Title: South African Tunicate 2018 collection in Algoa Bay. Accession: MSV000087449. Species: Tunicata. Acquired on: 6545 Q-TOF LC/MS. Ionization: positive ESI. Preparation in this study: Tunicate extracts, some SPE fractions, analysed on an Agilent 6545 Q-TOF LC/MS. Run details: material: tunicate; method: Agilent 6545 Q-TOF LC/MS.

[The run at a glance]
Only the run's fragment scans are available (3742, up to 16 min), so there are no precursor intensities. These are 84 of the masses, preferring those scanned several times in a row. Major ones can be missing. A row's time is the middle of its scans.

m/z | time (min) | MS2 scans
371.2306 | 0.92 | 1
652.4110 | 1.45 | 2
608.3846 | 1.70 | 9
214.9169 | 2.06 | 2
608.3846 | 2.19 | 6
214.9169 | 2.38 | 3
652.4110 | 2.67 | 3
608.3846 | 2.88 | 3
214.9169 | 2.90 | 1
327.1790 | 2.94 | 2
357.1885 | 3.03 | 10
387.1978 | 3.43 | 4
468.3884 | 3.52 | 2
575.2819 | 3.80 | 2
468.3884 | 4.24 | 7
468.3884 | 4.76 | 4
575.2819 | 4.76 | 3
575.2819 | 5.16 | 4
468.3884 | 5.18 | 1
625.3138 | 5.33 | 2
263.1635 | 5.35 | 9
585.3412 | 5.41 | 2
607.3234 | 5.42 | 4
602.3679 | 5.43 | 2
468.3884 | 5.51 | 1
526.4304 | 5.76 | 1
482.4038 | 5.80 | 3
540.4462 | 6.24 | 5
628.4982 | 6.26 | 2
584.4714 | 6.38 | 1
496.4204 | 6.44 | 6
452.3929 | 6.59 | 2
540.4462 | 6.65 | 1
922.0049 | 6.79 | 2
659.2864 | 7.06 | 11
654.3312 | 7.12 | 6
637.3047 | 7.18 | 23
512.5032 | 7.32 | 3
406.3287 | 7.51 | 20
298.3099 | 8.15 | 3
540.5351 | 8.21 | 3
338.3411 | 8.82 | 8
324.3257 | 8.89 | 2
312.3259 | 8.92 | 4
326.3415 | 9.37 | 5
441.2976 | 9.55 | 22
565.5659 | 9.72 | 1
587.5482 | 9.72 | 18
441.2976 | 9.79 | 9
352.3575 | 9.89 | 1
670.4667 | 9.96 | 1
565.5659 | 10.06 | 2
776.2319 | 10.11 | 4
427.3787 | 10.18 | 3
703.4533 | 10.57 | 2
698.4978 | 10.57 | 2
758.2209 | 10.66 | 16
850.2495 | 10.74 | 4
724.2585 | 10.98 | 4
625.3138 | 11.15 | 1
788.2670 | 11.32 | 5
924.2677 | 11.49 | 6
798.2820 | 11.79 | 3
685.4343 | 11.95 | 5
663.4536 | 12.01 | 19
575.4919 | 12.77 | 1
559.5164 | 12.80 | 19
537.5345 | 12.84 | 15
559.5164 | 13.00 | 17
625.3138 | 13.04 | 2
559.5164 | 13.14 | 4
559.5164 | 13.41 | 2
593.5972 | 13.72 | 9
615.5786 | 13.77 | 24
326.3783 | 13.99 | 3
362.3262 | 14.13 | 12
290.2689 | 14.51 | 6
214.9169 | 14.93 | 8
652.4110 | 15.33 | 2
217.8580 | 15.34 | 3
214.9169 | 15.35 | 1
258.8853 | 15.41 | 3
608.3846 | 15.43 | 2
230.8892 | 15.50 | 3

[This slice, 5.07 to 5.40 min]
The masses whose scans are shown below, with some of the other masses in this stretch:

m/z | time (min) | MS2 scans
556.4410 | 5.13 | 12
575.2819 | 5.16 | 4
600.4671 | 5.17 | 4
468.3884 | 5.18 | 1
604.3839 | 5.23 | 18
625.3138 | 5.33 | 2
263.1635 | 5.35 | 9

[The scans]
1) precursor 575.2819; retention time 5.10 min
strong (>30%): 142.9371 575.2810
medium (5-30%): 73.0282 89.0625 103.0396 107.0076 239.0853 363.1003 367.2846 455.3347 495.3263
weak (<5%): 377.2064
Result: Best ion formula, uncertain: C29H44NaO10+. This scan alone may not settle the call.

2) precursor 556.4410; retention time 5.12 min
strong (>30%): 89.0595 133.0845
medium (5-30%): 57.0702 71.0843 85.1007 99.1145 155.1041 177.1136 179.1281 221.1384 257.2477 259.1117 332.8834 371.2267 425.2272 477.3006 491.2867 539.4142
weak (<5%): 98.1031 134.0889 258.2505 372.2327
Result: Likely formula C28H58O9 ([M+NH4]+, ion C28H62NO9+). Likely class: Organooxygen compounds.
Assigned peaks:
57.0702: C4H9+
85.1007: C6H13+
89.0595: C4H9O2+
179.1281: C8H19O4+
221.1384: C10H21O5+
257.2477: C16H33O2+
371.2267: C16H35O9+ (loss of C12H27N)
539.4142: C28H59O9+ (loss of NH3)
Ranked candidates for C28H58O9 [M+NH4]+:
Octaethylene glycol monododecyl ether, CCCCCCCCCCCCOCCOCCOCCOCCOCCOCCOCCOCCO (50%)
other (50%)

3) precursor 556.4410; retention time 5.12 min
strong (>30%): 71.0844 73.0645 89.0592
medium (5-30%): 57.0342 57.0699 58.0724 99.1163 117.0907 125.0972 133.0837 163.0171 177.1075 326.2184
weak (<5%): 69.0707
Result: Likely Octaethylene glycol monododecyl ether, CCCCCCCCCCCCOCCOCCOCCOCCOCCOCCOCCOCCO or a close isomer (C28H58O9, [M+NH4]+). Likely class: Organooxygen compounds.
Assigned peaks:
57.0342: C3H5O+
57.0699: C4H9+
69.0707: C5H9+
73.0645: C4H9O+
89.0592: C4H9O2+
99.1163: C7H15+
117.0907: C6H13O2+
326.2184: C14H32NO7+

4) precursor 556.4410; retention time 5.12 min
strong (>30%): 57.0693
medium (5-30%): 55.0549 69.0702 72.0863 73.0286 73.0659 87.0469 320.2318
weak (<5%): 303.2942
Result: Tentatively Octaethylene glycol monododecyl ether, CCCCCCCCCCCCOCCOCCOCCOCCOCCOCCOCCOCCO or a related isomer (C28H58O9, [M+NH4]+). Likely class: Organooxygen compounds. This scan alone may not settle the call.
Assigned peaks:
55.0549: C4H7+
57.0693: C4H9+
69.0702: C5H9+
73.0286: C3H5O2+

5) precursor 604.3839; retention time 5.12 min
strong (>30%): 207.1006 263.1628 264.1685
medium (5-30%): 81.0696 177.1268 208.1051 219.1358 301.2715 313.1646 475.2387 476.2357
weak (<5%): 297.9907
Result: Tentatively Cc1cc(CCC(=O)OCCOCCOCCOC(=O)CCc2cc(C)c(O)c(C(C)(C)C)c2)cc(C(C)(C)C)c1O (C34H50O8, [M+NH4]+). Likely class: Benzene and substituted derivatives. This scan alone may not settle the call.
Assigned peaks:
81.0696: C6H9+
177.1268: C12H17O+
207.1006: C12H15O3+
263.1628: C16H23O3+
313.1646: C16H25O6+
Ranked candidates for C34H50O8 [M+NH4]+:
Cc1cc(CCC(=O)OCCOCCOCCOC(=O)CCc2cc(C)c(O)c(C(C)(C)C)c2)cc(C(C)(C)C)c1O (57%)
Cc1c(CCC(=O)OCCOCCOCCOC(=O)CCc2ccc(O)c(C(C)(C)C)c2C)ccc(O)c1C(C)(C)C (3%)
other (40%)

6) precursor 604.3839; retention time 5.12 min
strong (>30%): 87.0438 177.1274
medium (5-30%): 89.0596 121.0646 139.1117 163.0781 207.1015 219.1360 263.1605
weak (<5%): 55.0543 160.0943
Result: [M+NH4]+ of C34H50O8, probably Cc1cc(CCC(=O)OCCOCCOCCOC(=O)CCc2cc(C)c(O)c(C(C)(C)C)c2)cc(C(C)(C)C)c1O. Likely class: Benzene and substituted derivatives.
Assigned peaks:
55.0543: C4H7+
87.0438: C4H7O2+
121.0646: C8H9O+
139.1117: C9H15O+
177.1274: C12H17O+
207.1015: C12H15O3+
Ranked candidates for C34H50O8 [M+NH4]+:
Cc1cc(CCC(=O)OCCOCCOCCOC(=O)CCc2cc(C)c(O)c(C(C)(C)C)c2)cc(C(C)(C)C)c1O (81%)
other (19%)

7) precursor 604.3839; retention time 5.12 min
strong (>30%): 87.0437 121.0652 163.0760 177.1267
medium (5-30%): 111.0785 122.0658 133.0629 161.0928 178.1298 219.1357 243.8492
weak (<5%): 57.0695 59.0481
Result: [M+NH4]+ of C34H50O8, probably Cc1cc(CCC(=O)OCCOCCOCCOC(=O)CCc2cc(C)c(O)c(C(C)(C)C)c2)cc(C(C)(C)C)c1O. Likely class: Benzene and substituted derivatives.
Assigned peaks:
57.0695: C4H9+
87.0437: C4H7O2+
121.0652: C8H9O+
163.0760: C10H11O2+
177.1267: C12H17O+
Ranked candidates for C34H50O8 [M+NH4]+:
Cc1cc(CCC(=O)OCCOCCOCCOC(=O)CCc2cc(C)c(O)c(C(C)(C)C)c2)cc(C(C)(C)C)c1O (71%)
Cc1cc(CCC(=O)OCCOCCOCCOC(=O)CCc2cc(C)c(O)c(C(C)(C)C)c2)cc(CC(C)C)c1O (3%)
other (26%)

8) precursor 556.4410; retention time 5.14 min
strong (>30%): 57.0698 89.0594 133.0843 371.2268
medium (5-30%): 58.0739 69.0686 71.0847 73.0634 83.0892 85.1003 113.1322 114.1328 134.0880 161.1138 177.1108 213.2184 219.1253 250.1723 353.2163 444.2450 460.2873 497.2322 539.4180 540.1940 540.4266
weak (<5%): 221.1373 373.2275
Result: Likely formula C28H58O9 ([M+NH4]+, ion C28H62NO9+). Likely class: Organooxygen compounds.
Assigned peaks:
57.0698: C4H9+
71.0847: C5H11+
85.1003: C6H13+
89.0594: C4H9O2+
113.1322: C8H17+
221.1373: C10H21O5+
250.1723: C19H22+•
371.2268: C16H35O9+ (loss of C12H27N)
539.4180: C28H59O9+ (loss of NH3)
Ranked candidates for C28H58O9 [M+NH4]+:
Octaethylene glycol monododecyl ether, CCCCCCCCCCCCOCCOCCOCCOCCOCCOCCOCCOCCO (50%)
other (50%)

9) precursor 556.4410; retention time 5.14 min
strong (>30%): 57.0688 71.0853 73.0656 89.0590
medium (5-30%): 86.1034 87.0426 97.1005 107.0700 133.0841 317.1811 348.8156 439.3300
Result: Likely Octaethylene glycol monododecyl ether, CCCCCCCCCCCCOCCOCCOCCOCCOCCOCCOCCOCCO or a close isomer (C28H58O9, [M+NH4]+). Likely class: Organooxygen compounds.
Assigned peaks:
71.0853: C5H11+
73.0656: C4H9O+
89.0590: C4H9O2+
97.1005: C7H13+
107.0700: C4H11O3+

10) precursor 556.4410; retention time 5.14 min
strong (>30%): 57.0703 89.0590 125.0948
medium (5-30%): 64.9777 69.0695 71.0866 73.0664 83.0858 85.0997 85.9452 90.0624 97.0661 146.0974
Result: Tentatively Octaethylene glycol monododecyl ether, CCCCCCCCCCCCOCCOCCOCCOCCOCCOCCOCCOCCO or a related isomer (C28H58O9, [M+NH4]+). Likely class: Organooxygen compounds. This scan alone may not settle the call.
Assigned peaks:
57.0703: C4H9+
69.0695: C5H9+
83.0858: C6H11+
89.0590: C4H9O2+

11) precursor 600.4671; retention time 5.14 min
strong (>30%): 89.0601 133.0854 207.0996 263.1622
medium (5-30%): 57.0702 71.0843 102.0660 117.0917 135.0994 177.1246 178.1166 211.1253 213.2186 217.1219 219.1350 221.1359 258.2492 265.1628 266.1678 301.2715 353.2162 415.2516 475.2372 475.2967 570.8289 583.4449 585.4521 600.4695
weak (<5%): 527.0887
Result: The ion is C30H66NO10+.

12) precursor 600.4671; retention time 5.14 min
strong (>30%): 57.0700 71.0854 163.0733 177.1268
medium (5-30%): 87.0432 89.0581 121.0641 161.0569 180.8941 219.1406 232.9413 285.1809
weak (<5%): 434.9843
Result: Tentatively Polidocanol, CCCCCCCCCCCCOCCOCCOCCOCCOCCOCCOCCOCCOCCO or a related isomer (C30H62O10, [M+NH4]+). This scan alone may not settle the call.
Assigned peaks:
57.0700: C4H9+
71.0854: C5H11+
87.0432: C4H7O2+
121.0641: C8H9O+
177.1268: C12H17O+

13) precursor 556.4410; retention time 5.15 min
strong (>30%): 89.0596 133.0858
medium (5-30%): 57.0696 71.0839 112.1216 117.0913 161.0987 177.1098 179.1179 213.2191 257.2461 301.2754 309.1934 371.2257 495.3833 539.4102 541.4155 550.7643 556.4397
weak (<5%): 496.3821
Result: Likely Octaethylene glycol monododecyl ether, CCCCCCCCCCCCOCCOCCOCCOCCOCCOCCOCCOCCO or a close isomer (C28H58O9, [M+NH4]+). Likely class: Organooxygen compounds.
Assigned peaks:
57.0696: C4H9+
89.0596: C4H9O2+
117.0913: C6H13O2+
133.0858: C6H13O3+
257.2461: C16H33O2+
371.2257: C16H35O9+ (loss of C12H27N)
496.3821: C25H54NO8+ (loss of C3H8O)
556.4397: C28H62NO9+ (precursor)

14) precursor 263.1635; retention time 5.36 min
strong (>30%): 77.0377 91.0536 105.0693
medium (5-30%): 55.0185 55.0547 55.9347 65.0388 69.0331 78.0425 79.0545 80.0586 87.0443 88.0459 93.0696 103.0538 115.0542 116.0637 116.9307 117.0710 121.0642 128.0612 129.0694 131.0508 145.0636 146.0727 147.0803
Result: The ion is C16H23O3+. Possibly formed in the source.
Assigned peaks:
55.0185: C3H3O+
55.0547: C4H7+
65.0388: C5H5+ (loss of C11H18O3)
69.0331: C4H5O+ (loss of C12H18O2)
77.0377: C6H5+ (loss of C10H18O3)
79.0545: C6H7+ (loss of C10H16O3)
87.0443: C4H7O2+ (loss of C12H16O)
91.0536: C7H7+ (loss of C9H16O3)
93.0696: C7H9+ (loss of C9H14O3)
103.0538: C8H7+ (loss of C8H16O3)
105.0693: C8H9+ (loss of C8H14O3)
115.0542: C9H7+ (loss of C7H16O3)
121.0642: C8H9O+ (loss of C8H14O2)
128.0612: C10H8+•
129.0694: C10H9+ (loss of C6H14O3)
146.0727: C10H10O+•
147.0803: C10H11O+ (loss of C6H12O2)

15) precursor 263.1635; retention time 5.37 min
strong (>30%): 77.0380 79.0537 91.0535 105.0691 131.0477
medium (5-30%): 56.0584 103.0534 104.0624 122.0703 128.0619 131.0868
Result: The ion is C16H23O3+. Possibly formed in the source.
Assigned peaks:
77.0380: C6H5+ (loss of C10H18O3)
79.0537: C6H7+ (loss of C10H16O3)
91.0535: C7H7+ (loss of C9H16O3)
103.0534: C8H7+ (loss of C8H16O3)
105.0691: C8H9+ (loss of C8H14O3)
128.0619: C10H8+•

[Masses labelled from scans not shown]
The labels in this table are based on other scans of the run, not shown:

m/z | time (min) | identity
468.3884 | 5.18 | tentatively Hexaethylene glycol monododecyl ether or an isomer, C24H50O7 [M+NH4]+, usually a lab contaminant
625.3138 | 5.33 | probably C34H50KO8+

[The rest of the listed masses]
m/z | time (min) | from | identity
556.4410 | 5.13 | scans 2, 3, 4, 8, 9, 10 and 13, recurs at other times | likely Octaethylene glycol monododecyl ether or an isomer, C28H58O9 [M+NH4]+, usually a lab contaminant (perhaps background, or a peak's tail)
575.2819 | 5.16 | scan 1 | tentatively C29H44NaO10+
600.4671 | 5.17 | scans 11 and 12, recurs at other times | tentatively Polidocanol or an isomer, C30H62O10 [M+NH4]+, usually a lab contaminant (perhaps background, or a peak's tail)
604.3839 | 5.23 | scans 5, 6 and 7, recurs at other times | likely Cc1cc(CCC(=O)OCCOCCOCCOC(=O)CCc2cc(C)c(O)c(C(C)(C)C)c2)cc(C(C)(C)C)c1O, C34H50O8 [M+NH4]+, usually a lab contaminant (perhaps background, or a peak's tail)
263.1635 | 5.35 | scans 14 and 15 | C16H23O3+